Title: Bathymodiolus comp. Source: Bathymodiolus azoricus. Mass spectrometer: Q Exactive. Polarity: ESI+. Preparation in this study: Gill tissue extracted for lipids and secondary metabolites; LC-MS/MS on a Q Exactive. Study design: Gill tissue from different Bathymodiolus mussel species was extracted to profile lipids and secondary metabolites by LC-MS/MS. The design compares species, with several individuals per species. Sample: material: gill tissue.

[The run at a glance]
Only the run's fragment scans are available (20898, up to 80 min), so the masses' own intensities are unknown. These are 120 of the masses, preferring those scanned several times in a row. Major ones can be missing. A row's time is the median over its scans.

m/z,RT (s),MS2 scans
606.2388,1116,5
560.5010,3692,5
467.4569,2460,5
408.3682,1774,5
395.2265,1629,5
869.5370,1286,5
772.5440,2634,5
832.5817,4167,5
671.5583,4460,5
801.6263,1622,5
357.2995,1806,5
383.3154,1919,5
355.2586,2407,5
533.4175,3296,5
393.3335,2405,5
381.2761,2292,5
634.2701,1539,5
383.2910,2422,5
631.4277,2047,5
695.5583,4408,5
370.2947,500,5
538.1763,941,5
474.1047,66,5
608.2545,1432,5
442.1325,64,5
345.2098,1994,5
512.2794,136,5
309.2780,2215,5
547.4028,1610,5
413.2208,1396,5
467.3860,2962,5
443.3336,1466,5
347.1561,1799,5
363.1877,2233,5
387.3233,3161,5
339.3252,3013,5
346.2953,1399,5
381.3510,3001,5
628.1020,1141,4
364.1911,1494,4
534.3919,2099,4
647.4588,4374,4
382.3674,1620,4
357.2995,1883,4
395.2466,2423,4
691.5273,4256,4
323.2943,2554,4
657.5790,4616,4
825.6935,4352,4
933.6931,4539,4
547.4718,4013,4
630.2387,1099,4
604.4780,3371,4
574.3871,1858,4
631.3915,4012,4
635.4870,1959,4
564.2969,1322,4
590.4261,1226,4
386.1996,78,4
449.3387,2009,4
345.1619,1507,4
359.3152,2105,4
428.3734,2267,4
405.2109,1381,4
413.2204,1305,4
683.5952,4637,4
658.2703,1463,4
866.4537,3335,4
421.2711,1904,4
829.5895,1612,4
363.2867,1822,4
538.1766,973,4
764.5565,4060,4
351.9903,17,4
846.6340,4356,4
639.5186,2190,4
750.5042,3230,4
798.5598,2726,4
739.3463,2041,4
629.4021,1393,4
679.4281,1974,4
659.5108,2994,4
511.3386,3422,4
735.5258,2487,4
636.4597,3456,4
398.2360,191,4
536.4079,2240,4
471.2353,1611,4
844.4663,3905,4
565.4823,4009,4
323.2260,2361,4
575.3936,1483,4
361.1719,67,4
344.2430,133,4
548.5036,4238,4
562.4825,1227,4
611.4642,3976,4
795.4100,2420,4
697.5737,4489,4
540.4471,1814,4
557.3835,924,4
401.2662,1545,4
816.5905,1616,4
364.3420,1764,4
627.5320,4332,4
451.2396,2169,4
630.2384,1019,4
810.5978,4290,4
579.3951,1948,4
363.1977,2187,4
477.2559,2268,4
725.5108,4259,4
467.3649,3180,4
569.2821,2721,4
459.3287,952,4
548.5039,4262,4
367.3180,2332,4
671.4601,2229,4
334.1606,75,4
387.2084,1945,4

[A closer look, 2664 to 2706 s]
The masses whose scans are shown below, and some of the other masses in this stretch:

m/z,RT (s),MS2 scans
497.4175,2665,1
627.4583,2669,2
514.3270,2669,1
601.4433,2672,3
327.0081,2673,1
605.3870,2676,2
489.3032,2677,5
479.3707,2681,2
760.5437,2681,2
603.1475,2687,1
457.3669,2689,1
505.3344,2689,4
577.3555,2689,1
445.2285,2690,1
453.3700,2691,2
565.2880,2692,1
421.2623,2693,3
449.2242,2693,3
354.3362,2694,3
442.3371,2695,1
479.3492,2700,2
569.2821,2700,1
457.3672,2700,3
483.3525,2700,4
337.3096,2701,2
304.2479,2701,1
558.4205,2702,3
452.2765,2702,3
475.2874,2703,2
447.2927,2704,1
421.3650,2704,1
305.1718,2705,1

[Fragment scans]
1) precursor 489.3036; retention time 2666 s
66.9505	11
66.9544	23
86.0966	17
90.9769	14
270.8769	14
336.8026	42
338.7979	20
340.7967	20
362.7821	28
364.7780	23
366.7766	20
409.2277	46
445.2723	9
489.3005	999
By mass alone: 86.0966 C5H12N+. Often a marker: 86.0966 (leucine or isoleucine immonium); isomers are possible. Formula: undetermined. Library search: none.

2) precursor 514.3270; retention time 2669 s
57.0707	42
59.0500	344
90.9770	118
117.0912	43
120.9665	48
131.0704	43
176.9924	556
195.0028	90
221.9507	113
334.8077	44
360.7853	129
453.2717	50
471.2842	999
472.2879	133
A weak lead: LPE O-20:2, C25H50NO6P, [M+Na]+. Confidence 0.69.
Peaks: 471.2842: C23H45NaO6P+ loss of C2H5N; 195.0028: C3H9NaO6P+; 176.9924: C3H7NaO5P+; 131.0704: C6H11O3+; 117.0912: C6H13O2+; 59.0500: C3H7O+; 57.0707: C4H9+

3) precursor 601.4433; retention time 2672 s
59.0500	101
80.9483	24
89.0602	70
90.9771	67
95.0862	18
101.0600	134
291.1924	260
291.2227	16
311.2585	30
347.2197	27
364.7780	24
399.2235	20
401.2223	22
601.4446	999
Best ion formula, uncertain: C35H62NaO6+. Confidence 0.83.
Peaks: 601.4446: C35H62NaO6+ precursor; 347.2197: C19H32NaO4+; 311.2585: C19H35O3+; 101.0600: C5H9O2+; 95.0862: C7H11+; 59.0500: C3H7O+

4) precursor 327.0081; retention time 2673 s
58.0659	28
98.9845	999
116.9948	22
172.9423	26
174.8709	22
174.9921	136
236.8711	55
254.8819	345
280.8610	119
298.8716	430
Best ion formula, uncertain: C9H19Cl3O4P+.

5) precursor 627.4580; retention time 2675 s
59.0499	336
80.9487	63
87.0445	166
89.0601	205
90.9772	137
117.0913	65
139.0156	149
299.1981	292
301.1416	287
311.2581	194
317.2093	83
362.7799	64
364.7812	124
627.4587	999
Best ion formula, uncertain: C37H64NaO6+.
Peaks: 627.4587: C37H64NaO6+ precursor; 317.2093: C18H30NaO3+; 311.2581: C19H35O3+; 301.1416: C16H22NaO4+; 299.1981: C18H28NaO2+; 117.0913: C6H13O2+; 87.0445: C4H7O2+; 59.0499: C3H7O+

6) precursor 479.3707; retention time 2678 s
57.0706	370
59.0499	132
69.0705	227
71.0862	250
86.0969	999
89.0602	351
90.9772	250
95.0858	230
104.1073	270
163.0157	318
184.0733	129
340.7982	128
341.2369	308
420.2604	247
By mass alone: 104.1073 C5H14NO+, 95.0858 C7H11+, 89.0602 C4H9O2+, 86.0969 C5H12N+, 71.0862 C5H11+, 69.0705 C5H9+, 59.0499 C3H7O+, 57.0706 C4H9+. Often a marker: 104.1073 (choline), 89.0602 (polyethylene glycol unit); isomers are possible. Formula: undetermined. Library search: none.

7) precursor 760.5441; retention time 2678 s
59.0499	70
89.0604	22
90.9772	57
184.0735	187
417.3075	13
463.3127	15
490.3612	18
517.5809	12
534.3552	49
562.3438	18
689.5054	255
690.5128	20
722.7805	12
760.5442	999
By mass alone: 89.0604 C4H9O2+, 59.0499 C3H7O+. Formula: undetermined. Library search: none.

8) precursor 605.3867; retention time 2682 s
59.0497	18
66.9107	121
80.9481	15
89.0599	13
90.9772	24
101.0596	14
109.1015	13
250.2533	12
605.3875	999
By mass alone: 109.1015 C8H13+, 89.0599 C4H9O2+, 59.0497 C3H7O+. Formula: undetermined. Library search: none.

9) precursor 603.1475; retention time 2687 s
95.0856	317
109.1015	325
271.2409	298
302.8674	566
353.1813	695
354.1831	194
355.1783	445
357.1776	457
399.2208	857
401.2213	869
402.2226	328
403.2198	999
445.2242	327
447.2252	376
By mass alone: 109.1015 C8H13+, 95.0856 C7H11+. Formula: undetermined. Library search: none.

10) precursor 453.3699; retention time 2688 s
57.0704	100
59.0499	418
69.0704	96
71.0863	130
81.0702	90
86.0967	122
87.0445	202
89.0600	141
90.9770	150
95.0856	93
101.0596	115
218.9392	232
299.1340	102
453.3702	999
By mass alone: 95.0856 C7H11+, 89.0600 C4H9O2+, 87.0445 C4H7O2+, 86.0967 C5H12N+, 81.0702 C6H9+, 71.0863 C5H11+, 69.0704 C5H9+, 59.0499 C3H7O+, 57.0704 C4H9+. Often a marker: 89.0600 (polyethylene glycol unit); isomers are possible. Formula: undetermined. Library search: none.

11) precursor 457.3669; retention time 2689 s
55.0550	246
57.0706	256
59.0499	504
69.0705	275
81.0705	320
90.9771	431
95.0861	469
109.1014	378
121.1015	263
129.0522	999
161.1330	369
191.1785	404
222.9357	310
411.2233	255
By mass alone: 161.1330 C12H17+, 121.1015 C9H13+, 109.1014 C8H13+, 95.0861 C7H11+, 81.0705 C6H9+, 69.0705 C5H9+, 59.0499 C3H7O+, 57.0706 C4H9+, 55.0550 C4H7+. Formula: undetermined. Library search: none.

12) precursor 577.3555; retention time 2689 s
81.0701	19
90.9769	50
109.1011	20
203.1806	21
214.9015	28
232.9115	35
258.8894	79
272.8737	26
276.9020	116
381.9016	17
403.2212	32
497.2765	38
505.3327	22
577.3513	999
By mass alone: 109.1011 C8H13+, 81.0701 C6H9+. Formula: undetermined. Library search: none.

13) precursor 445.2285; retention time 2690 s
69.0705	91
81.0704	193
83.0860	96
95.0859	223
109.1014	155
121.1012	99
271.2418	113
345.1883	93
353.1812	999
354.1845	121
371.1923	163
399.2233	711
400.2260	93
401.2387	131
Losses from the precursor: CO2 to 401.2387, CH2O2 to 399.2233. By mass alone: 121.1012 C9H13+, 109.1014 C8H13+, 95.0859 C7H11+, 83.0860 C6H11+, 81.0704 C6H9+, 69.0705 C5H9+. Formula: undetermined. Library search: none.

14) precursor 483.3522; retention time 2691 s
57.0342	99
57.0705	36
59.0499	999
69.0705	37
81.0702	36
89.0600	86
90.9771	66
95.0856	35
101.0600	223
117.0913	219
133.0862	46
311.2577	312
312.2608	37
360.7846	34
Likely PPG (8), CC(O)COC(C)COC(C)COC(C)COC(C)COC(C)COC(C)COC(C)CO or a close isomer (C24H50O9, [M+H]+). Confidence 0.81. Class: Organooxygen compounds.
Possible structures for C24H50O9 [M+H]+ (probability): PPG (8), CC(O)COC(C)COC(C)COC(C)COC(C)COC(C)COC(C)COC(C)CO (0.23); CC(O)COC(C)COC(C)COC(C)COCC(C)OCC(C)OCC(C)OCC(C)O (0.13); something else (0.64)
Peaks: 133.0862: C6H13O3+; 117.0913: C6H13O2+; 101.0600: C5H9O2+; 89.0600: C4H9O2+; 59.0499: C3H7O+; 57.0342: C3H5O+

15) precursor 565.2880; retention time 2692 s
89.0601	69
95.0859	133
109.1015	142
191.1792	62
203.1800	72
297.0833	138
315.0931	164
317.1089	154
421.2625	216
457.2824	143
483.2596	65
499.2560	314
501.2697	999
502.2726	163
By mass alone: 109.1015 C8H13+, 95.0859 C7H11+, 89.0601 C4H9O2+. Formula: undetermined. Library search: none.

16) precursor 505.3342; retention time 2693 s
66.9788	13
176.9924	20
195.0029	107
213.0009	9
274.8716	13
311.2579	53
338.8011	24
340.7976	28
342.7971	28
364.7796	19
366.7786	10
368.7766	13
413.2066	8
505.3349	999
Best ion formula, uncertain: C24H50NaO9+. Another ion of the same compound would help confirm this.

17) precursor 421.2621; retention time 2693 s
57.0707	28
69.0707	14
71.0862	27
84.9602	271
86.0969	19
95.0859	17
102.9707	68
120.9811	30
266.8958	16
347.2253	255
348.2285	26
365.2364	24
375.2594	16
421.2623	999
By mass alone: 95.0859 C7H11+, 86.0969 C5H12N+, 71.0862 C5H11+, 69.0707 C5H9+, 57.0707 C4H9+. Formula: undetermined. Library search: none.

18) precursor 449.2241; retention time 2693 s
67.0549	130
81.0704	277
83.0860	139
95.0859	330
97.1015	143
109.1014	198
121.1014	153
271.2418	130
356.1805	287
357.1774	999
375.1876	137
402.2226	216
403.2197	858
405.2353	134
Losses from the precursor: CO2 to 405.2353, CH2O2 to 403.2197. By mass alone: 121.1014 C9H13+, 109.1014 C8H13+, 97.1015 C7H13+, 95.0859 C7H11+, 83.0860 C6H11+, 81.0704 C6H9+, 67.0549 C5H7+. Formula candidates: C27H30FN2O3+ 0.08. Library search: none.

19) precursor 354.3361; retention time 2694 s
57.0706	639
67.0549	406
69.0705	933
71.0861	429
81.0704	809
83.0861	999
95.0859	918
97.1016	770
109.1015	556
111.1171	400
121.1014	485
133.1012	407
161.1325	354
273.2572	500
Ion formula C22H44NO2+; adduct and structure open. Confidence 1.00.
Peaks: 273.2572: C20H33+; 161.1325: C12H17+; 133.1012: C10H13+; 121.1014: C9H13+; 111.1171: C8H15+; 109.1015: C8H13+; 97.1016: C7H13+; 95.0859: C7H11+; 83.0861: C6H11+; 81.0704: C6H9+; 71.0861: C5H11+; 69.0705: C5H9+; 67.0549: C5H7+; 57.0706: C4H9+

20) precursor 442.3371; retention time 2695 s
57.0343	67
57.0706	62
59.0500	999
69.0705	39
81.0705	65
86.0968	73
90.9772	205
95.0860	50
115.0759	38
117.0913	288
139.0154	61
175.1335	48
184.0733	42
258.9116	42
PPG (7), CC(O)COC(C)COC(C)COC(C)COC(C)COC(C)COC(C)CO or a close isomer (C21H44O8, [M+NH4]+). Confidence 0.91.
Possible structures for C21H44O8 [M+NH4]+ (probability): PPG (7), CC(O)COC(C)COC(C)COC(C)COC(C)COC(C)COC(C)CO (0.33); CC(O)COCC(C)OCC(C)OCC(C)OCC(C)OCC(C)OCC(C)O (0.06); something else (0.61)
Peaks: 175.1335: C9H19O3+; 117.0913: C6H13O2+; 95.0860: C7H11+; 81.0705: C6H9+; 59.0500: C3H7O+; 57.0706: C4H9+; 57.0343: C3H5O+

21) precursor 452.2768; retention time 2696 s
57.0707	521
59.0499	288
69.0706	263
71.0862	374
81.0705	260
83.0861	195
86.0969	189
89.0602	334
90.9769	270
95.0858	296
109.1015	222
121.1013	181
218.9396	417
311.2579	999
Ion formula C21H43NO7P+; adduct and structure open. Confidence 0.99. Class: Glycerophospholipids.
Peaks: 311.2579: C19H35O3+; 121.1013: C9H13+; 109.1015: C8H13+; 95.0858: C7H11+; 89.0602: C4H9O2+; 86.0969: C5H12N+; 83.0861: C6H11+; 81.0705: C6H9+; 71.0862: C5H11+; 69.0706: C5H9+; 59.0499: C3H7O+; 57.0707: C4H9+

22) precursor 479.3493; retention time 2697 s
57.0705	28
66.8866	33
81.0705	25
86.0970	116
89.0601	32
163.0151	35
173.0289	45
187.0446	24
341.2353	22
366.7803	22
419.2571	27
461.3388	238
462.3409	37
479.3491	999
Losses from the precursor: H2O to 461.3388. By mass alone: 89.0601 C4H9O2+, 86.0970 C5H12N+, 81.0705 C6H9+, 57.0705 C4H9+. Formula candidates: C27H47N2O5+ 0.25. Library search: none.

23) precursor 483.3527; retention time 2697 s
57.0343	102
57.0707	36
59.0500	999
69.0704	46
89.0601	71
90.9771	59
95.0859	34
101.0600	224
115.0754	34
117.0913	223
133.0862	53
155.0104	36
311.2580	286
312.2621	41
[M+H]+ of C24H50O9. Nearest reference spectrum PPG (8), CC(O)COC(C)COC(C)COC(C)COC(C)COC(C)COC(C)COC(C)CO; the fit is partial, so an isomer is as likely. Class: Organic oxygen compounds > Organooxygen compounds.
Peaks: 117.0913: C6H13O2+; 115.0754: C6H11O2+; 59.0500: C3H7O+; 57.0343: C3H5O+

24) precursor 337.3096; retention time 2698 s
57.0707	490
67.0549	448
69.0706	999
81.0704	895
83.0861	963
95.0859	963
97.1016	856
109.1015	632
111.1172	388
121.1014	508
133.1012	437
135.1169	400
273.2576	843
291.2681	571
Level 3: related to FA 18:2 ethyl ester, with +C2H4 (+28.0313 Da). 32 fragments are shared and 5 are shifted. That gives C22H40O2 ([M+H]+). Probably C2H4 more (chain two carbons longer, or two methyls); the site is not known. The formula is firmer than the structure.
Peaks: 291.2681: C20H35O+ loss of C2H6O; 273.2576: C20H33+; 135.1169: C10H15+; 133.1012: C10H13+; 121.1014: C9H13+; 111.1172: C8H15+; 109.1015: C8H13+; 97.1016: C7H13+; 95.0859: C7H11+; 83.0861: C6H11+; 81.0704: C6H9+

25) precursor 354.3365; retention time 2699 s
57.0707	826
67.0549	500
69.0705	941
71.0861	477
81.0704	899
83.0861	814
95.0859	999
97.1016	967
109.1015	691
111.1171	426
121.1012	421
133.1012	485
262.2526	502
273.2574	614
Ion formula C22H44NO2+; adduct and structure open. Confidence 1.00.
Peaks: 273.2574: C20H33+; 133.1012: C10H13+; 121.1012: C9H13+; 111.1171: C8H15+; 109.1015: C8H13+; 97.1016: C7H13+; 95.0859: C7H11+; 83.0861: C6H11+; 81.0704: C6H9+; 71.0861: C5H11+; 69.0705: C5H9+; 67.0549: C5H7+; 57.0707: C4H9+

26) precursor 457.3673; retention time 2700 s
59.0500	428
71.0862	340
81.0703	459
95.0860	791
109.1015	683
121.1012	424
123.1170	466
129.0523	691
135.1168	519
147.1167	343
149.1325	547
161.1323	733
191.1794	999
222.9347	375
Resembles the [M+H]+ spectrum of 22-hydroxy-6-hopanone (CC(C)(O)C1CCC2(C)C1CCC1(C)C2CCC2C3(C)CCCC(C)(C)C3C(=O)CC21C, m/z 443.3884); the precursor differs by +O -H2. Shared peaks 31, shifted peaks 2. Likely C30H48O3, observed as [M+H]+. Reads as CH2 oxidized to a carbonyl. Treat the relationship as a lead only.
Peaks: 191.1794: C14H23+; 161.1323: C12H17+; 149.1325: C11H17+; 147.1167: C11H15+; 135.1168: C10H15+; 123.1170: C9H15+; 121.1012: C9H13+; 109.1015: C8H13+; 95.0860: C7H11+; 81.0703: C6H9+; 59.0500: C3H7O+

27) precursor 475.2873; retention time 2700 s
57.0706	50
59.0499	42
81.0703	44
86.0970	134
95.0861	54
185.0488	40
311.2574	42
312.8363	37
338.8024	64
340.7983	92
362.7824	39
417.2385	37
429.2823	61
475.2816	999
Losses from the precursor: CH2O2 to 429.2823. By mass alone: 95.0861 C7H11+, 86.0970 C5H12N+, 81.0703 C6H9+, 59.0499 C3H7O+, 57.0706 C4H9+. Formula: undetermined. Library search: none.

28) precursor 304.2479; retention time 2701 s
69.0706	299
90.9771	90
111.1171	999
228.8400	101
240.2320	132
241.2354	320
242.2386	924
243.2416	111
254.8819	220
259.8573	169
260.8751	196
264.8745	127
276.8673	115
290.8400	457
Tentatively 2,2,4-Trimethyl-1,3-pentadienol diisobutyrate, CC(C)C(=O)OCC(C)(C)C(OC(=O)C(C)C)C(C)C (C16H30O4, [M+NH4]+). Much of the strong signal is not assigned to this ion.

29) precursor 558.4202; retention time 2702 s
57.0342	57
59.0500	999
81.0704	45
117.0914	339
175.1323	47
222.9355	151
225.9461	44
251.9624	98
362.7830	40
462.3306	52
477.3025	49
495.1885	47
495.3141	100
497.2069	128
PPG (9), CC(O)COC(C)COC(C)COC(C)COC(C)COC(C)COC(C)COC(C)COC(C)CO or a close isomer (C27H56O10, [M+NH4]+). Confidence 0.91. Class: Organooxygen compounds.
Possible structures for C27H56O10 [M+NH4]+ (probability): PPG (9), CC(O)COC(C)COC(C)COC(C)COC(C)COC(C)COC(C)COC(C)COC(C)CO (0.43); something else (0.57)
Peaks: 117.0914: C6H13O2+; 81.0704: C6H9+; 59.0500: C3H7O+; 57.0342: C3H5O+

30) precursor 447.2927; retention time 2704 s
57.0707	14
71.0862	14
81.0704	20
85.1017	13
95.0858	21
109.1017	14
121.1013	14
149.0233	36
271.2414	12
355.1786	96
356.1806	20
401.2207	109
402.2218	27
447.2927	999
Ion formula C21H44NaO8+; adduct and structure open. Another ion of the same compound would help confirm this.

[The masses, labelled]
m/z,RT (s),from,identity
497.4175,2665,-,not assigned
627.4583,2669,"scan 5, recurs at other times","tentatively C37H64NaO6+ (perhaps background, or a peak's tail)"
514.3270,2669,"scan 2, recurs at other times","tentatively LPE O-20:2, C25H50NO6P [M+Na]+ (perhaps background, or a peak's tail)"
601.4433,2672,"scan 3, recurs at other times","tentatively C35H62NaO6+ (perhaps background, or a peak's tail)"
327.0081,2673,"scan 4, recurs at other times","tentatively C9H19Cl3O4P+ (perhaps background, or a peak's tail)"
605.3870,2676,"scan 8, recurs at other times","not assigned (perhaps background, or a peak's tail)"
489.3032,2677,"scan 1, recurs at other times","not assigned (perhaps background, or a peak's tail)"
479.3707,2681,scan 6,not assigned
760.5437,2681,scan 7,not assigned
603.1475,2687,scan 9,not assigned
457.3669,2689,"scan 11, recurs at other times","not assigned (perhaps background, or a peak's tail)"
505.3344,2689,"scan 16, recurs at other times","tentatively C24H50NaO9+ (perhaps background, or a peak's tail)"
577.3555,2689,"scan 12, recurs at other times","not assigned (perhaps background, or a peak's tail)"
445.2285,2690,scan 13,not assigned
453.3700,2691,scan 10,not assigned
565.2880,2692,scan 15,not assigned
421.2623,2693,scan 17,not assigned
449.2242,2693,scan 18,not assigned
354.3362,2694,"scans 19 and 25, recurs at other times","C22H44NO2+ (perhaps background, or a peak's tail)"
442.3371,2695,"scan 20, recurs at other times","PPG (7) or an isomer, C21H44O8 [M+NH4]+, usually a lab contaminant (perhaps background, or a peak's tail)"
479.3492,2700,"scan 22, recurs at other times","not assigned (perhaps background, or a peak's tail)"
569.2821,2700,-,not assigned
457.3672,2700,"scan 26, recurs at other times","probably C30H48O3 [M+H]+ (perhaps background, or a peak's tail)"
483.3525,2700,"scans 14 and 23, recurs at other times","likely PPG (8) or an isomer, C24H50O9 [M+H]+, usually a lab contaminant (perhaps background, or a peak's tail)"
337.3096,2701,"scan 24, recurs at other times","probably C22H40O2 [M+H]+ (perhaps background, or a peak's tail)"
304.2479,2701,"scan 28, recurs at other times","tentatively 2,2,4-Trimethyl-1,3-pentadienol diisobutyrate, C16H30O4 [M+NH4]+ (the spectrum may be mixed), usually a lab contaminant (perhaps background, or a peak's tail)"
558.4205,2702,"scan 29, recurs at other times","PPG (9) or an isomer, C27H56O10 [M+NH4]+, usually a lab contaminant (perhaps background, or a peak's tail)"
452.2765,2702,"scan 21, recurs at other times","C21H43NO7P+ (perhaps background, or a peak's tail)"
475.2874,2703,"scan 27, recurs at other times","not assigned (perhaps background, or a peak's tail)"
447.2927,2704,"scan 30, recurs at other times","probably C21H44NaO8+ (perhaps background, or a peak's tail)"
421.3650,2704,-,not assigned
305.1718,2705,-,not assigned